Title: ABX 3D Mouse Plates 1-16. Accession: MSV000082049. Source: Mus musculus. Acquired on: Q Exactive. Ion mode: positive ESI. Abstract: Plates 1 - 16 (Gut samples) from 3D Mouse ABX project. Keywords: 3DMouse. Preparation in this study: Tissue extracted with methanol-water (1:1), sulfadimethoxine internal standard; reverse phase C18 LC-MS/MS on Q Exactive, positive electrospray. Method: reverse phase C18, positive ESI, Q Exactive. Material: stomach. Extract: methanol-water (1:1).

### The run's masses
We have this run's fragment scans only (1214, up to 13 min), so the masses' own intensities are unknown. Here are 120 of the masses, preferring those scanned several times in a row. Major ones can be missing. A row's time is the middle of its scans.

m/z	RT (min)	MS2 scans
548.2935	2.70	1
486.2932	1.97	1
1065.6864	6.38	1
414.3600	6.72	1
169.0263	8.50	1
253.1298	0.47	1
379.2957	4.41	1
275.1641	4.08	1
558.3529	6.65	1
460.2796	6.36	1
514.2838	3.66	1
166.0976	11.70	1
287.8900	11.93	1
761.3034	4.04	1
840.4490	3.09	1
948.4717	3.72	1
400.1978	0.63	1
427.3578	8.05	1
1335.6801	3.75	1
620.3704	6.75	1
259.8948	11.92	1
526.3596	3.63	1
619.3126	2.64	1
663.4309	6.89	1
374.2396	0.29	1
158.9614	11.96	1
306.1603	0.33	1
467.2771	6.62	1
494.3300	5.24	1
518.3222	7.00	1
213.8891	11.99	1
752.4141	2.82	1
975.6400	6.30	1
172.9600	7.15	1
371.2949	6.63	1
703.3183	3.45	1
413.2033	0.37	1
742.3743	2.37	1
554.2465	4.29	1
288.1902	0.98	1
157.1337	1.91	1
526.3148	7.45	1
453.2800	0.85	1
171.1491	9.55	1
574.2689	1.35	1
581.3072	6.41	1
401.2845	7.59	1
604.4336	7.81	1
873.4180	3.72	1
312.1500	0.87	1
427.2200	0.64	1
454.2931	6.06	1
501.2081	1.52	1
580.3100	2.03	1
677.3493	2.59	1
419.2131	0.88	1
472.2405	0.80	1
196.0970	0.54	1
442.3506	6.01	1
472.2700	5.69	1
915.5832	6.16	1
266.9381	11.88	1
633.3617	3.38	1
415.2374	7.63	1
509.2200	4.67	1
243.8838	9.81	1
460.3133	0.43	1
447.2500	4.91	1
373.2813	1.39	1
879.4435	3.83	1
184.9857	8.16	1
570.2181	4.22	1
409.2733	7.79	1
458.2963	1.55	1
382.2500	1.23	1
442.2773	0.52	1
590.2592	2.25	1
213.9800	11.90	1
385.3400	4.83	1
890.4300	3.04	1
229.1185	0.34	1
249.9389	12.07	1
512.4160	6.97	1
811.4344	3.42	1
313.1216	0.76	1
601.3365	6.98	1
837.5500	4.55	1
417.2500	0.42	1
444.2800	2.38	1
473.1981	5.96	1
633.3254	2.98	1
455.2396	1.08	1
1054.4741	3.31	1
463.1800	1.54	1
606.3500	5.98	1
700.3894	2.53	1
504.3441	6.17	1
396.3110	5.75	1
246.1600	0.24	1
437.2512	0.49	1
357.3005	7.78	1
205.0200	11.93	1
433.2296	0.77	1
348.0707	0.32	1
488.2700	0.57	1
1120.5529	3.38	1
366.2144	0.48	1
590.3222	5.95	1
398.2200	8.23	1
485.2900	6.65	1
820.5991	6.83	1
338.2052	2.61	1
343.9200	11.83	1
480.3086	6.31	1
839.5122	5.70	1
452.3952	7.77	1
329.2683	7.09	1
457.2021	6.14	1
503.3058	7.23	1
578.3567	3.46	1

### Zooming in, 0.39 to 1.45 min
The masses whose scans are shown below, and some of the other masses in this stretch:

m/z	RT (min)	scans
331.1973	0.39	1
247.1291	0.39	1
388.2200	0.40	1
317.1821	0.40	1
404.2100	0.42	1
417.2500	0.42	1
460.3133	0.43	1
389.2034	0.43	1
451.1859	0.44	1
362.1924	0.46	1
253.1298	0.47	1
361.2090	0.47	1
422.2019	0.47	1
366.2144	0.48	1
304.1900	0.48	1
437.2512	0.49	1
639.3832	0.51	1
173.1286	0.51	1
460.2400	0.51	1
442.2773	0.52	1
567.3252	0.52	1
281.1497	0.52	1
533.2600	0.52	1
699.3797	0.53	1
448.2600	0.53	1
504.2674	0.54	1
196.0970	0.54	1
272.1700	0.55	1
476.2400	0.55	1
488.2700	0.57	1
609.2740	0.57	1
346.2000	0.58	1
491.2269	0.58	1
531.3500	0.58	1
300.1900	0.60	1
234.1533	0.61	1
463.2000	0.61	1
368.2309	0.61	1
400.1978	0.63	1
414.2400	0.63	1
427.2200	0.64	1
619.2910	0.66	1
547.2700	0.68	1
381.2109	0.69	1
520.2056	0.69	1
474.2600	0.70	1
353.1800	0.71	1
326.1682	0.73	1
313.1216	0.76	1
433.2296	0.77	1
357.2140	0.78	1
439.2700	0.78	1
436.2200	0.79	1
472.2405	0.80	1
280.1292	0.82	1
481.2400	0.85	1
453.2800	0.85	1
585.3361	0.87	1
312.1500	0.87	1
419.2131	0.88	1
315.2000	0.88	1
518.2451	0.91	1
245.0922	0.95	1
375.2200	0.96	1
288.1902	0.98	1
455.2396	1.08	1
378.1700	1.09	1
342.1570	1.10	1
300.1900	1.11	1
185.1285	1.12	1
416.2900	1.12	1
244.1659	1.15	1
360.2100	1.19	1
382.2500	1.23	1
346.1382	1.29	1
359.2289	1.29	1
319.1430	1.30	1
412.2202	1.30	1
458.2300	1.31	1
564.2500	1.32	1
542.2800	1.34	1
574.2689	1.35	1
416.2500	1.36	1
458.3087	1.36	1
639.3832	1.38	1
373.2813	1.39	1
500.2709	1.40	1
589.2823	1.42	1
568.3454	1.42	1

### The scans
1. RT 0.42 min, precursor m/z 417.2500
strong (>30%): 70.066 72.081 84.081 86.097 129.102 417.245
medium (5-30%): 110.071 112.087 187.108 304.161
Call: Low-mass fragments fit 112.087 C5H10N3+, 110.071 C5H8N3+, 86.097 C5H12N+, 84.081 C5H10N+, 72.081 C4H10N+, 70.066 C4H8N+. Possible markers: 110.071 (histidine immonium), 86.097 (leucine or isoleucine immonium), 84.081 (lysine or pipecolate immonium). Tentative formulas, best first: C22H33N4O4+, score 0.44. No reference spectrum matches.

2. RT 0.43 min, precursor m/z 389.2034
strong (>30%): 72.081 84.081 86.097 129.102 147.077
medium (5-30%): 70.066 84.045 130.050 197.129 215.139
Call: Ion C16H29N4O7+, likely [M+H]+ of C16H28N4O7; structure open. This scan alone may not settle the call.
Assigned peaks:
215.139 C10H19N2O3+ (loss of C6H10N2O4)
197.129 C10H17N2O2+ (loss of C6H12N2O5)
147.077 C5H11N2O3+
130.050 C5H8NO3+
86.097 C5H12N+
84.081 C5H10N+
84.045 C4H6NO+
72.081 C4H10N+
70.066 C4H8N+
Chance of each structure for C16H28N4O7 [M+H]+:
Ile-Gln-Glu, CCC(C)C(N)C(=O)NC(CCC(N)=O)C(=O)NC(CCC(=O)O)C(=O)O (5%)
Leu-Gln-Glu, CC(C)CC(N)C(=O)NC(CCC(N)=O)C(=O)NC(CCC(=O)O)C(=O)O (4%)
Ile-Glu-Gln, CCC(C)C(N)C(=O)NC(CCC(=O)O)C(=O)NC(CCC(N)=O)C(=O)O (3%)
other (88%)

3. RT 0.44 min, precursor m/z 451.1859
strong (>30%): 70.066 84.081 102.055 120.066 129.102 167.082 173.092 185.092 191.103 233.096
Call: Best ion formula, uncertain: C17H31N4O8S+.
Assigned peaks:
191.103 C7H15N2O4+
185.092 C8H13N2O3+
173.092 C7H13N2O3+
167.082 C8H11N2O2+
120.066 C4H10NO3+
102.055 C4H8NO2+
84.081 C5H10N+
70.066 C4H8N+

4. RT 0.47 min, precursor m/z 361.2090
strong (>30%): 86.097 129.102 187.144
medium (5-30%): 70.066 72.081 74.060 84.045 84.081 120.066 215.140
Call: [M+H]+ of C15H28N4O6; a weak lead is Leu-Gln-Thr, CC(C)CC(N)C(=O)NC(CCC(N)=O)C(=O)NC(C(=O)O)C(C)O or something close to it.
Assigned peaks:
215.140 C10H19N2O3+ (loss of C5H10N2O3)
187.144 C9H19N2O2+ (loss of C6H10N2O4)
120.066 C4H10NO3+
86.097 C5H12N+
84.081 C5H10N+
84.045 C4H6NO+
74.060 C3H8NO+
72.081 C4H10N+
70.066 C4H8N+
Chance of each structure for C15H28N4O6 [M+H]+:
Leu-Gln-Thr, CC(C)CC(N)C(=O)NC(CCC(N)=O)C(=O)NC(C(=O)O)C(C)O (33%)
Leu-Thr-Gln, CC(C)CC(N)C(=O)NC(C(=O)NC(CCC(N)=O)C(=O)O)C(C)O (5%)
Ile-Gln-Thr, CCC(C)C(N)C(=O)NC(CCC(N)=O)C(=O)NC(C(=O)O)C(C)O (5%)
other (57%)

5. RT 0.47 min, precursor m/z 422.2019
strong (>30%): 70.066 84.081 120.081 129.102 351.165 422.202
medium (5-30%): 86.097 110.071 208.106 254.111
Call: Best ion formula, uncertain: C17H29N5NaO6+. Another ion of the same compound would help confirm this.
Assigned peaks:
422.202 precursor
351.165 C14H24N4NaO5+ (loss of C3H5NO)
254.111 C9H17N3NaO4+ (loss of C8H12N2O2)
208.106 C8H15N3NaO2+
120.081 C8H10N+
110.071 C5H8N3+
86.097 C5H12N+
84.081 C5H10N+
70.066 C4H8N+

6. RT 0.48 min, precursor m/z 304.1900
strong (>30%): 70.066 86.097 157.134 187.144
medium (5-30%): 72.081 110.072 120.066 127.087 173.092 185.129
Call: Low-mass fragments fit 157.134 C8H17N2O+, 127.087 C6H11N2O+, 120.066 C4H10NO3+, 110.072 C5H8N3+, 86.097 C5H12N+, 72.081 C4H10N+, 70.066 C4H8N+. Possible markers: 110.072 (histidine immonium), 86.097 (leucine or isoleucine immonium), 70.066 (proline immonium). No formula scored well. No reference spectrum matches.

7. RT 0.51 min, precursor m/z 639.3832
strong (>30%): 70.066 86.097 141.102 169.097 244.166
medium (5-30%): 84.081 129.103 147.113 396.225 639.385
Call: [M+H]+ of C29H50N8O8; a weak lead is CC(C)CC(NC(=O)C1CCCN1C(=O)C(C)N)C(=O)NC(CC(N)=O)C(=O)N1CCCC1C(=O)NC(CCCCN)C(=O)O or something close to it. Likely class: Peptidomimetics.
Assigned peaks:
639.385 precursor
396.225 C18H30N5O5+
244.166 C11H22N3O3+
169.097 C8H13N2O2+
147.113 C6H15N2O2+
141.102 C7H13N2O+
86.097 C5H12N+
84.081 C5H10N+
70.066 C4H8N+
Chance of each structure for C29H50N8O8 [M+H]+:
CC(C)CC(NC(=O)C1CCCN1C(=O)C(C)N)C(=O)NC(CC(N)=O)C(=O)N1CCCC1C(=O)NC(CCCCN)C(=O)O (19%)
other (81%)

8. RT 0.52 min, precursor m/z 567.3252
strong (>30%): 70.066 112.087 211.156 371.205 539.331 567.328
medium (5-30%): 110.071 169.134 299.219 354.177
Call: Best ion formula, uncertain: C25H43N8O7+. Another ion of the same compound would help confirm this.
Assigned peaks:
567.328 precursor
539.331 C24H43N8O6+ (loss of CO)
371.205 C15H27N6O5+ (loss of C10H16N2O2)
354.177 C15H24N5O5+
299.219 C13H27N6O2+
211.156 C10H19N4O+
169.134 C9H17N2O+
112.087 C5H10N3+
110.071 C5H8N3+
70.066 C4H8N+

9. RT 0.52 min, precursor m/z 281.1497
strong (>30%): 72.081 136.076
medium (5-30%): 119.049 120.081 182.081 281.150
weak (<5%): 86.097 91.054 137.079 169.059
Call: [M+H]+ of C14H20N2O4; a weak lead is Val-Tyr, CC(C)C(N)C(=O)NC(Cc1ccc(O)cc1)C(=O)O or something close to it. Likely class: Carboxylic acids and derivatives.
Assigned peaks:
281.150 precursor
182.081 C9H12NO3+ (loss of C5H9NO)
136.076 C8H10NO+ (loss of C6H11NO3)
120.081 C8H10N+ (loss of C6H11NO4)
119.049 C8H7O+ (loss of C6H14N2O3)
91.054 C7H7+ (loss of C7H14N2O4)
72.081 C4H10N+
Chance of each structure for C14H20N2O4 [M+H]+:
Val-Tyr, CC(C)C(N)C(=O)NC(Cc1ccc(O)cc1)C(=O)O (22%)
Tyrosyl-Valine, CC(C)C(NC(=O)C(N)Cc1ccc(O)cc1)C(=O)O (5%)
other (73%)

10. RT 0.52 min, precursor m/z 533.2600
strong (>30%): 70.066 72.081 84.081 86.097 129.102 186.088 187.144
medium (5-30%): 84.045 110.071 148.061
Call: Likely H-Thr-Phe-OH, CC(O)C(N)C(=O)NC(Cc1ccccc1)C(=O)O or a close isomer (C13H18N2O4, [2M+H]+). Another ion of the same compound would help confirm this.
Assigned peaks:
187.144 C9H19N2O2+
186.088 C7H12N3O3+
148.061 C5H10NO4+
110.071 C5H8N3+
86.097 C5H12N+
84.081 C5H10N+
84.045 C4H6NO+
72.081 C4H10N+
70.066 C4H8N+

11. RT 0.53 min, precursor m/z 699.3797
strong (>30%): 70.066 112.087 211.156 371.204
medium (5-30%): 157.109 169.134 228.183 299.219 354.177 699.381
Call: Low-mass fragments fit 169.134 C9H17N2O+, 157.109 C6H13N4O+, 112.087 C5H10N3+, 70.066 C4H8N+. Possible markers: 70.066 (proline immonium). No formula scored well. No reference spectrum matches.

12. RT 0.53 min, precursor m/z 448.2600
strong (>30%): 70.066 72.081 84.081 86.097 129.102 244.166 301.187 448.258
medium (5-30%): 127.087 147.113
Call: Tentative formulas, best first: C27H34N3O3+, score 0.71. The first would be C27H33N3O3 as [M+H]+. If C27H34N3O3+: fragments: 244.166 C11H22N3O3+, 147.113 C6H15N2O2+, 127.087 C6H11N2O+, 86.097 C5H12N+, 84.081 C5H10N+, 72.081 C4H10N+, 70.066 C4H8N+. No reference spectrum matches.

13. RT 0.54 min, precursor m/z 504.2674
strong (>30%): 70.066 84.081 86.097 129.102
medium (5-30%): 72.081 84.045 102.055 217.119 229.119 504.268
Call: Best ion formula, uncertain: C21H38N5O9+. This scan alone may not settle the call.
Assigned peaks:
504.268 precursor
229.119 C10H17N2O4+
217.119 C9H17N2O4+
102.055 C4H8NO2+
86.097 C5H12N+
84.081 C5H10N+
84.045 C4H6NO+
72.081 C4H10N+
70.066 C4H8N+

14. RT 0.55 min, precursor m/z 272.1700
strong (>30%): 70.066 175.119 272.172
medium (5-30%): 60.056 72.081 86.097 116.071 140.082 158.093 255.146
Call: Low-mass fragments fit 140.082 C6H10N3O+, 116.071 C5H10NO2+, 86.097 C5H12N+, 72.081 C4H10N+, 70.066 C4H8N+. Possible markers: 86.097 (leucine or isoleucine immonium), 70.066 (proline immonium). No formula scored well. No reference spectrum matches.

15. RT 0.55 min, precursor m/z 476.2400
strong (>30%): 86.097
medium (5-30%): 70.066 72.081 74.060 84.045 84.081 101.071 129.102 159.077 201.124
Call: Low-mass fragments fit 159.077 C6H11N2O3+, 101.071 C4H9N2O+, 86.097 C5H12N+, 84.081 C5H10N+, 84.045 C4H6NO+, 74.060 C3H8NO+, 72.081 C4H10N+, 70.066 C4H8N+. Possible markers: 86.097 (leucine or isoleucine immonium), 70.066 (proline immonium). Tentative formulas, best first: C24H34N3O7+, score 0.11. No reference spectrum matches.

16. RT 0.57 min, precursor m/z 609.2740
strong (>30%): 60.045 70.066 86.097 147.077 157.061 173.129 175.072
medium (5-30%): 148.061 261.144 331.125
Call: Ion C23H41N6O13+, likely [M+H]+ of C23H40N6O13; structure open.
Assigned peaks:
331.125 C12H19N4O7+
261.144 C11H21N2O5+
175.072 C6H11N2O4+
173.129 C8H17N2O2+
157.061 C6H9N2O3+
148.061 C5H10NO4+
147.077 C5H11N2O3+
86.097 C5H12N+
70.066 C4H8N+
60.045 C2H6NO+
Chance of each structure for C23H40N6O13 [M+H]+:
CC(C)CC(NC(=O)C(CO)NC(=O)C(CO)NC(=O)C(CO)NC(=O)C(N)CO)C(=O)NC(CCC(=O)O)C(=O)O (in silico) (16%)
other (84%)

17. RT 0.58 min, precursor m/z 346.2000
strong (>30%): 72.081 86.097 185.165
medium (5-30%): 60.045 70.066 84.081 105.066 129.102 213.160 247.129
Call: Low-mass fragments fit 105.066 C3H9N2O2+, 86.097 C5H12N+, 84.081 C5H10N+, 72.081 C4H10N+, 70.066 C4H8N+, 60.045 C2H6NO+. Possible markers: 86.097 (leucine or isoleucine immonium). No formula scored well. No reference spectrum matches.

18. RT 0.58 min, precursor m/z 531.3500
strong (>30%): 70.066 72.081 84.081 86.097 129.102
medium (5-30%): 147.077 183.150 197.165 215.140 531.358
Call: Ion C24H47N6O7+, likely [M+H]+ of C24H46N6O7; structure open. Likely class: Carboxylic acids and derivatives.
Assigned peaks:
215.140 C10H19N2O3+
197.165 C11H21N2O+
183.150 C10H19N2O+
147.077 C5H11N2O3+
86.097 C5H12N+
84.081 C5H10N+
72.081 C4H10N+
70.066 C4H8N+

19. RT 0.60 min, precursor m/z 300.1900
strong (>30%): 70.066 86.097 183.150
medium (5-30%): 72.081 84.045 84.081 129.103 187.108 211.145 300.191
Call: Low-mass fragments fit 86.097 C5H12N+, 84.081 C5H10N+, 84.045 C4H6NO+, 72.081 C4H10N+, 70.066 C4H8N+. Possible markers: 86.097 (leucine or isoleucine immonium), 84.081 (lysine or pipecolate immonium), 70.066 (proline immonium). No formula scored well. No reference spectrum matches.

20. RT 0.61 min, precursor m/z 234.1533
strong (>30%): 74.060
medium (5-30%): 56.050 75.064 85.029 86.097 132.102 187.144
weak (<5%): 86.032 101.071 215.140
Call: Ion C10H21N2O4+, likely [M+H]+ of C10H20N2O4; structure open. Likely class: Carboxylic acids and derivatives. The selected precursor is its M+1 isotope peak.

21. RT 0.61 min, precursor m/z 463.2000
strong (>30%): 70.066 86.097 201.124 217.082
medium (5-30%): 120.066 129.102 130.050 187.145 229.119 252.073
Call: Low-mass fragments fit 130.050 C5H8NO3+, 120.066 C4H10NO3+, 86.097 C5H12N+, 70.066 C4H8N+. Possible markers: 86.097 (leucine or isoleucine immonium), 70.066 (proline immonium). No formula scored well. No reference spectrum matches.

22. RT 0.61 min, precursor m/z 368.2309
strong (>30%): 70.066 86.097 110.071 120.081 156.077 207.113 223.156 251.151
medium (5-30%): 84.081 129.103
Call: [M+H]+ of C17H29N5O4; a weak lead is CC(C)CC(N)C(=O)NC(Cc1cnc[nH]1)C(=O)NC(C(=O)O)C(C)C or something close to it.
Assigned peaks:
251.151 C12H19N4O2+ (loss of C5H11NO2)
223.156 C11H19N4O+ (loss of C6H11NO3)
207.113 C11H15N2O2+ (loss of C6H15N3O2)
156.077 C6H10N3O2+
120.081 C8H10N+
110.071 C5H8N3+
86.097 C5H12N+
84.081 C5H10N+
70.066 C4H8N+

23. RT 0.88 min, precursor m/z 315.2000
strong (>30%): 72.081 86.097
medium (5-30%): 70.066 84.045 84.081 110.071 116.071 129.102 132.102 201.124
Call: Low-mass fragments fit 132.102 C6H14NO2+, 116.071 C5H10NO2+, 110.071 C5H8N3+, 86.097 C5H12N+, 84.081 C5H10N+, 84.045 C4H6NO+, 72.081 C4H10N+, 70.066 C4H8N+. Possible markers: 86.097 (leucine or isoleucine immonium), 84.081 (lysine or pipecolate immonium), 70.066 (proline immonium). No formula scored well. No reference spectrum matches.

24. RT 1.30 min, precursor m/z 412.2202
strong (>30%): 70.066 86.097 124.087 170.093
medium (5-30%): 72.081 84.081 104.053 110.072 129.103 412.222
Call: Low-mass fragments fit 170.093 C7H12N3O2+, 124.087 C6H10N3+, 110.072 C5H8N3+, 86.097 C5H12N+, 84.081 C5H10N+, 72.081 C4H10N+, 70.066 C4H8N+. Possible markers: 110.072 (histidine immonium), 86.097 (leucine or isoleucine immonium), 84.081 (lysine or pipecolate immonium). No formula scored well. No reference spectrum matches.

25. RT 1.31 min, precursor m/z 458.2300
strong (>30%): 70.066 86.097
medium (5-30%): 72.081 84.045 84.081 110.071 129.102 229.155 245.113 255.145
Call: Low-mass fragments fit 110.071 C5H8N3+, 86.097 C5H12N+, 84.081 C5H10N+, 84.045 C4H6NO+, 72.081 C4H10N+, 70.066 C4H8N+. Possible markers: 110.071 (histidine immonium), 86.097 (leucine or isoleucine immonium), 84.081 (lysine or pipecolate immonium). No formula scored well. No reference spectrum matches.

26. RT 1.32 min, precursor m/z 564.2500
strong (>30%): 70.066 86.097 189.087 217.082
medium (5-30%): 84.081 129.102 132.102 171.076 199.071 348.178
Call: Ion C22H38N5O12+, likely [M+H]+ of C22H37N5O12; structure open.
Assigned peaks:
217.082 C8H13N2O5+
199.071 C8H11N2O4+
189.087 C7H13N2O4+
171.076 C7H11N2O3+
132.102 C6H14NO2+
86.097 C5H12N+
84.081 C5H10N+
70.066 C4H8N+

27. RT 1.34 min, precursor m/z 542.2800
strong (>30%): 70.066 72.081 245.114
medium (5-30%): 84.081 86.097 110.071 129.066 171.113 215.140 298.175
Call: Ion C22H41N5NaO9+, likely [M+Na]+ of C22H41N5O9; structure open. Another ion of the same compound would help confirm this.
Assigned peaks:
298.175 C12H25N3NaO4+
245.114 C10H17N2O5+
215.140 C10H19N2O3+
171.113 C8H15N2O2+
129.066 C5H9N2O2+
110.071 C5H8N3+
86.097 C5H12N+
84.081 C5H10N+
72.081 C4H10N+
70.066 C4H8N+

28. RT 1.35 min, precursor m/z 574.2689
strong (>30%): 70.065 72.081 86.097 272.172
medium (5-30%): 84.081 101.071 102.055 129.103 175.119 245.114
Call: Low-mass fragments fit 102.055 C4H8NO2+, 101.071 C4H9N2O+, 86.097 C5H12N+, 84.081 C5H10N+, 72.081 C4H10N+, 70.065 C4H8N+. Possible markers: 86.097 (leucine or isoleucine immonium), 70.065 (proline immonium). No formula scored well. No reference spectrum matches.

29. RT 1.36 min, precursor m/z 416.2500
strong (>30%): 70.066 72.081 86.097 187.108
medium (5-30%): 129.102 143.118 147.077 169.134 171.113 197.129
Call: Ion C18H34N5O6+, likely [M+H]+ of C18H33N5O6; structure open.
Assigned peaks:
197.129 C10H17N2O2+
187.108 C8H15N2O3+
171.113 C8H15N2O2+
169.134 C9H17N2O+
147.077 C5H11N2O3+
143.118 C7H15N2O+
86.097 C5H12N+
72.081 C4H10N+
70.066 C4H8N+

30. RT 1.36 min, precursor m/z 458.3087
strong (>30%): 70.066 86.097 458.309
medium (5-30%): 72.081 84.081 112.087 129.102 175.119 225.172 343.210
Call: Best ion formula, uncertain: C20H40N7O5+.
Assigned peaks:
458.309 precursor
225.172 C11H21N4O+
175.119 C6H15N4O2+
112.087 C5H10N3+
86.097 C5H12N+
84.081 C5H10N+
72.081 C4H10N+
70.066 C4H8N+

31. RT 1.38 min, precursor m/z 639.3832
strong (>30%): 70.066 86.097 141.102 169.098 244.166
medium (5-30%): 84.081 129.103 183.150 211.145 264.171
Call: [M+H]+ of C29H50N8O8; a weak lead is CC(C)CC(NC(=O)C1CCCN1C(=O)C(C)N)C(=O)NC(CC(N)=O)C(=O)N1CCCC1C(=O)NC(CCCCN)C(=O)O or something close to it. Likely class: Peptidomimetics.
Assigned peaks:
264.171 C14H22N3O2+
244.166 C11H22N3O3+
211.145 C11H19N2O2+
183.150 C10H19N2O+
169.098 C8H13N2O2+
141.102 C7H13N2O+
86.097 C5H12N+
84.081 C5H10N+
70.066 C4H8N+
Chance of each structure for C29H50N8O8 [M+H]+:
CC(C)CC(NC(=O)C1CCCN1C(=O)C(C)N)C(=O)NC(CC(N)=O)C(=O)N1CCCC1C(=O)NC(CCCCN)C(=O)O (28%)
other (72%)

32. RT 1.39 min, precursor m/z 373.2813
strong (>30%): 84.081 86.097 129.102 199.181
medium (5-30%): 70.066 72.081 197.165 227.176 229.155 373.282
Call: Ion C18H37N4O4+, likely [M+H]+ of C18H36N4O4; structure open. Likely class: Polypeptides.
Assigned peaks:
373.282 precursor
229.155 C11H21N2O3+ (loss of C7H16N2O)
227.176 C12H23N2O2+ (loss of C6H14N2O2)
199.181 C11H23N2O+ (loss of C7H14N2O3)
197.165 C11H21N2O+ (loss of C7H16N2O3)
86.097 C5H12N+
84.081 C5H10N+
72.081 C4H10N+
70.066 C4H8N+
Chance of each structure for C18H36N4O4 [M+H]+:
Lys-Leu-Leu, CC(C)CC(NC(=O)C(CC(C)C)NC(=O)C(N)CCCCN)C(=O)O (8%)
Lys-Leu-Ile, CCC(C)C(NC(=O)C(CC(C)C)NC(=O)C(N)CCCCN)C(=O)O (4%)
Lys-Ile-Leu, CCC(C)C(NC(=O)C(N)CCCCN)C(=O)NC(CC(C)C)C(=O)O (4%)
Lys-Ile-Ile, CCC(C)C(NC(=O)C(NC(=O)C(N)CCCCN)C(C)CC)C(=O)O (4%)
other (80%)

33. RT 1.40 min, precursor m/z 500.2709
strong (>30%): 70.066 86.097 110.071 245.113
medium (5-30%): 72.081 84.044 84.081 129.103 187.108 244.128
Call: Best ion formula, uncertain: C22H38N5O8+.
Assigned peaks:
245.113 C10H17N2O5+
187.108 C8H15N2O3+
110.071 C5H8N3+
86.097 C5H12N+
84.081 C5H10N+
84.044 C4H6NO+
72.081 C4H10N+
70.066 C4H8N+

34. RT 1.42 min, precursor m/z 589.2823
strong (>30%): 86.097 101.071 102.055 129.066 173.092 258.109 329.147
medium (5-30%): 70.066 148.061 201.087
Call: Ion C24H41N6O11+, likely [M+H]+ of C24H40N6O11; structure open. Likely class: Carboxylic acids and derivatives.
Assigned peaks:
329.147 C13H21N4O6+
258.109 C10H16N3O5+
201.087 C8H13N2O4+
173.092 C7H13N2O3+
148.061 C5H10NO4+
129.066 C5H9N2O2+
102.055 C4H8NO2+
101.071 C4H9N2O+
86.097 C5H12N+
70.066 C4H8N+

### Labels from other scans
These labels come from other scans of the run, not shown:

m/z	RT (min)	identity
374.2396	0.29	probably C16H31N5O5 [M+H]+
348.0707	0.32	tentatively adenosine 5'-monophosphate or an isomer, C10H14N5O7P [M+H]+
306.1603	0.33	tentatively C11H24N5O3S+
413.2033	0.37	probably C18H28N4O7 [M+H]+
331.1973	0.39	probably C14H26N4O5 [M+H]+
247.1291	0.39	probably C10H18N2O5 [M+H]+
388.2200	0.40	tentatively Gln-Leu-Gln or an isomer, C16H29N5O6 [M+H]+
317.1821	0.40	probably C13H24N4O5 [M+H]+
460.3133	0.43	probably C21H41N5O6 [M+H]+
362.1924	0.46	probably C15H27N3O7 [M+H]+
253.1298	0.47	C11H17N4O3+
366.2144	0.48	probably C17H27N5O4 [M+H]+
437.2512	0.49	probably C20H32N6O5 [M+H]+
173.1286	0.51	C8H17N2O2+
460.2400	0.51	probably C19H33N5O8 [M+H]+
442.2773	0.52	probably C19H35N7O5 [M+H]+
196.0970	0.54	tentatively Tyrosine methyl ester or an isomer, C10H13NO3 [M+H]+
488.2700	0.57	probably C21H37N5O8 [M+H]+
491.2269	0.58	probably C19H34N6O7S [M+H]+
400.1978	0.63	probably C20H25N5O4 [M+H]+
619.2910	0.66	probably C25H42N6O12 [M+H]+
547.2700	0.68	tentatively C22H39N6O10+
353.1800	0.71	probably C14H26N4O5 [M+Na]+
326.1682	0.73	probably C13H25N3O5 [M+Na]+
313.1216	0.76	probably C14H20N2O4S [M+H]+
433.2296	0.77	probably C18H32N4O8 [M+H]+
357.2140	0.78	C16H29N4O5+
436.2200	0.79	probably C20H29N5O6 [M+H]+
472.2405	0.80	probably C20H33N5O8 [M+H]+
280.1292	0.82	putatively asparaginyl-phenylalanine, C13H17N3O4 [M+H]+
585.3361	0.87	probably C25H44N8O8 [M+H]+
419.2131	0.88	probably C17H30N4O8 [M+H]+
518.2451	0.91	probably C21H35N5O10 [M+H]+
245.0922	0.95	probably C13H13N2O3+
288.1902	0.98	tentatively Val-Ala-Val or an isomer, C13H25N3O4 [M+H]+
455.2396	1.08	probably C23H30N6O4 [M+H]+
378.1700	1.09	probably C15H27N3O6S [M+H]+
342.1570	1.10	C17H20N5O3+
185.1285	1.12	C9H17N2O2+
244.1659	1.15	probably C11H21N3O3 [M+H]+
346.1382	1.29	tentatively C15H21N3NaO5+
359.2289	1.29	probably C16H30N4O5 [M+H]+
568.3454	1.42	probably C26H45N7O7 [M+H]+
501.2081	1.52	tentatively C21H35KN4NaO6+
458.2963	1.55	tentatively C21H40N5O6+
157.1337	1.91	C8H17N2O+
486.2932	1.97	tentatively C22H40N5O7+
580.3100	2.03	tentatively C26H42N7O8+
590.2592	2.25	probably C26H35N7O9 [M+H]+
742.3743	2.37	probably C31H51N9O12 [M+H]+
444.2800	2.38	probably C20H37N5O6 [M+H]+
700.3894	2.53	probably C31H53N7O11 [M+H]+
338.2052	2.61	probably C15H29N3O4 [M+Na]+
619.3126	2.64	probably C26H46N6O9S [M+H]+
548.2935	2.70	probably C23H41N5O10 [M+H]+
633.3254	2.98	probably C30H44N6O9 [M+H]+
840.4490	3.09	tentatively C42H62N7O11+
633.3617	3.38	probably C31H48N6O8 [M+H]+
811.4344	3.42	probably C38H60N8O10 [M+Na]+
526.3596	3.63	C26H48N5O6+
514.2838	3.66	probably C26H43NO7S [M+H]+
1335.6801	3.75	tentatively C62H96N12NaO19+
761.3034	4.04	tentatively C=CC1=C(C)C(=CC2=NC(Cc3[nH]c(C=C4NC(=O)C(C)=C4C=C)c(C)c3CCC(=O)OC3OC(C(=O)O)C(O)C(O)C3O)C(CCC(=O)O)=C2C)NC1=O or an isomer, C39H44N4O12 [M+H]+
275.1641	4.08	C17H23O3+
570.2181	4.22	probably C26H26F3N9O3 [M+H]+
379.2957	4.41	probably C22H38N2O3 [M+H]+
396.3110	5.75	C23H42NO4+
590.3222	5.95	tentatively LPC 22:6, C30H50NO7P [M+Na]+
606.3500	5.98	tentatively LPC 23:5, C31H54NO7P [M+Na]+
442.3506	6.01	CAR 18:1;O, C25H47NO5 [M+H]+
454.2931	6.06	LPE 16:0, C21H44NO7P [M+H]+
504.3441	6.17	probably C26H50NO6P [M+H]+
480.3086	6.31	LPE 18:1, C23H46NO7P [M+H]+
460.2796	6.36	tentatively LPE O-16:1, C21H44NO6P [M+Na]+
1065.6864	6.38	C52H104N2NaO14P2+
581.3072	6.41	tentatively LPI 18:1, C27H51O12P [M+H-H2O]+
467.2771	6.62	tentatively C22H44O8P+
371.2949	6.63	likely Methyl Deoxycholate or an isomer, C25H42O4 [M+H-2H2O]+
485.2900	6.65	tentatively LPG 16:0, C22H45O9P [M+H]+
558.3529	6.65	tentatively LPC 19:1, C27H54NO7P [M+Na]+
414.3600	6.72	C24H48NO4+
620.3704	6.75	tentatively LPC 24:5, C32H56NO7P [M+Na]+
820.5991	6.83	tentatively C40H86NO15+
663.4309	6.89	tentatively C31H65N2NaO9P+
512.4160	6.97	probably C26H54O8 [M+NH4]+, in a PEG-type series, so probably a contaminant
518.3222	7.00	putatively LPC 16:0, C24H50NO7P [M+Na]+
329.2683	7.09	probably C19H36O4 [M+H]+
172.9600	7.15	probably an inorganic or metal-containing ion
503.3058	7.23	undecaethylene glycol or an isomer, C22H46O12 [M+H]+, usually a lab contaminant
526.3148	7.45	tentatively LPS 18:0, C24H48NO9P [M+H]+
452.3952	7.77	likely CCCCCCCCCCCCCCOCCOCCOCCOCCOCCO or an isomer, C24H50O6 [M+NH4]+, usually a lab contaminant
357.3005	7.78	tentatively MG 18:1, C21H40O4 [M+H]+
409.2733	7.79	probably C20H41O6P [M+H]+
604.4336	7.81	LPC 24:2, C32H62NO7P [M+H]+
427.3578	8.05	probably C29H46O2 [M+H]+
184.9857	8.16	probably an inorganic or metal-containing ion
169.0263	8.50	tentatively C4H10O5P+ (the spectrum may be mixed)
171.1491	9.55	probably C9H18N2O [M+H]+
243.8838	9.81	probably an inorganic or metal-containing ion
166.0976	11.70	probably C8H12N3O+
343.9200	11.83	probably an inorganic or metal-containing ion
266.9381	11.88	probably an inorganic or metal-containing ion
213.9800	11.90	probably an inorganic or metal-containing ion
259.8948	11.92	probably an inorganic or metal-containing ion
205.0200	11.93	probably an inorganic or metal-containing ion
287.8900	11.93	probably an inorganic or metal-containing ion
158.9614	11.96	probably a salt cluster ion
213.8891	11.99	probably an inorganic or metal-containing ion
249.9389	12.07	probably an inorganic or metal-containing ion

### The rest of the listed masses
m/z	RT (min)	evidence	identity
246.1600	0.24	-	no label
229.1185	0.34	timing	probably [M+H-H2O]+ of the molecule that gives 247.1291 (C10H18N2O5)
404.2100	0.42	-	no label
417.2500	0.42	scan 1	no label
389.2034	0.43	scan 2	probably C16H28N4O7 [M+H]+
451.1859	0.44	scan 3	tentatively C17H31N4O8S+
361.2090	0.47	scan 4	tentatively Leu-Gln-Thr or an isomer, C15H28N4O6 [M+H]+
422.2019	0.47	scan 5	tentatively C17H29N5NaO6+
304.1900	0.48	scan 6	no label
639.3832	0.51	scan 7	tentatively CC(C)CC(NC(=O)C1CCCN1C(=O)C(C)N)C(=O)NC(CC(N)=O)C(=O)N1CCCC1C(=O)NC(CCCCN)C(=O)O or an isomer, C29H50N8O8 [M+H]+
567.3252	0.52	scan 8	tentatively C25H43N8O7+
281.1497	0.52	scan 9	tentatively Val-Tyr or an isomer, C14H20N2O4 [M+H]+
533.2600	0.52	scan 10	likely H-Thr-Phe-OH or an isomer, C13H18N2O4 [2M+H]+
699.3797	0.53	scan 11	no label
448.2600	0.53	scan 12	no label
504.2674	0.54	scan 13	tentatively C21H38N5O9+
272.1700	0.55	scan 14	no label
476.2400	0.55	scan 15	no label
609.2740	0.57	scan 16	probably C23H40N6O13 [M+H]+
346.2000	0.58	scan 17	no label
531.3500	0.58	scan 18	probably C24H46N6O7 [M+H]+
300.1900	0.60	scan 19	no label
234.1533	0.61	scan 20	perhaps an isotope peak of C10H21N2O4+
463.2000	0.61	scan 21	no label
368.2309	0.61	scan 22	tentatively CC(C)CC(N)C(=O)NC(Cc1cnc[nH]1)C(=O)NC(C(=O)O)C(C)C or an isomer, C17H29N5O4 [M+H]+
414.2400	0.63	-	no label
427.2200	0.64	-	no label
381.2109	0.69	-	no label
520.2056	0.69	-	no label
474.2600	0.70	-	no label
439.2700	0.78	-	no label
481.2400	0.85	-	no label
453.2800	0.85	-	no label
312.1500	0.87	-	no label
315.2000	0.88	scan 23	no label
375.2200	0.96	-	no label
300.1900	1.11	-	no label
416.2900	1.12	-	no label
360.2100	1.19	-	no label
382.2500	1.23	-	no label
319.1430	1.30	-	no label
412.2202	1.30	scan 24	no label
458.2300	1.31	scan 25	no label
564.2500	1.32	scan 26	probably C22H37N5O12 [M+H]+
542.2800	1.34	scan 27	probably C22H41N5O9 [M+Na]+
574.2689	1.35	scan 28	no label
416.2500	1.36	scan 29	probably C18H33N5O6 [M+H]+
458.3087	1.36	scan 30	tentatively C20H40N7O5+
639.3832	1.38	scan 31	tentatively CC(C)CC(NC(=O)C1CCCN1C(=O)C(C)N)C(=O)NC(CC(N)=O)C(=O)N1CCCC1C(=O)NC(CCCCN)C(=O)O or an isomer, C29H50N8O8 [M+H]+
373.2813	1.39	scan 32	probably C18H36N4O4 [M+H]+
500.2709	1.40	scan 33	tentatively C22H38N5O8+
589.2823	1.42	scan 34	probably C24H40N6O11 [M+H]+
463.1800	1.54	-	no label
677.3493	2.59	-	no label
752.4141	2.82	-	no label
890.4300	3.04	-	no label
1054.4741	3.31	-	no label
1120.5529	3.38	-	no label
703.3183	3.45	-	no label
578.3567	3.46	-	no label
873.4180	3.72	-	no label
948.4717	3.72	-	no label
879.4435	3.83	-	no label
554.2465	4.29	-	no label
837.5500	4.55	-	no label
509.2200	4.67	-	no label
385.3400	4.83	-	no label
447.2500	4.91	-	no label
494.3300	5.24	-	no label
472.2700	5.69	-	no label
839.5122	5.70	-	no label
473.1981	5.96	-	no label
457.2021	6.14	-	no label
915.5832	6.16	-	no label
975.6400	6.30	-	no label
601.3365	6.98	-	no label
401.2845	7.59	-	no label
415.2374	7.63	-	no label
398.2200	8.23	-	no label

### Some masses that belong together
- At 0.39 min, 2 masses probably come from one molecule, C10H18N2O5: 247.1291 [M+H]+ and 229.1185 [M+H-H2O]+.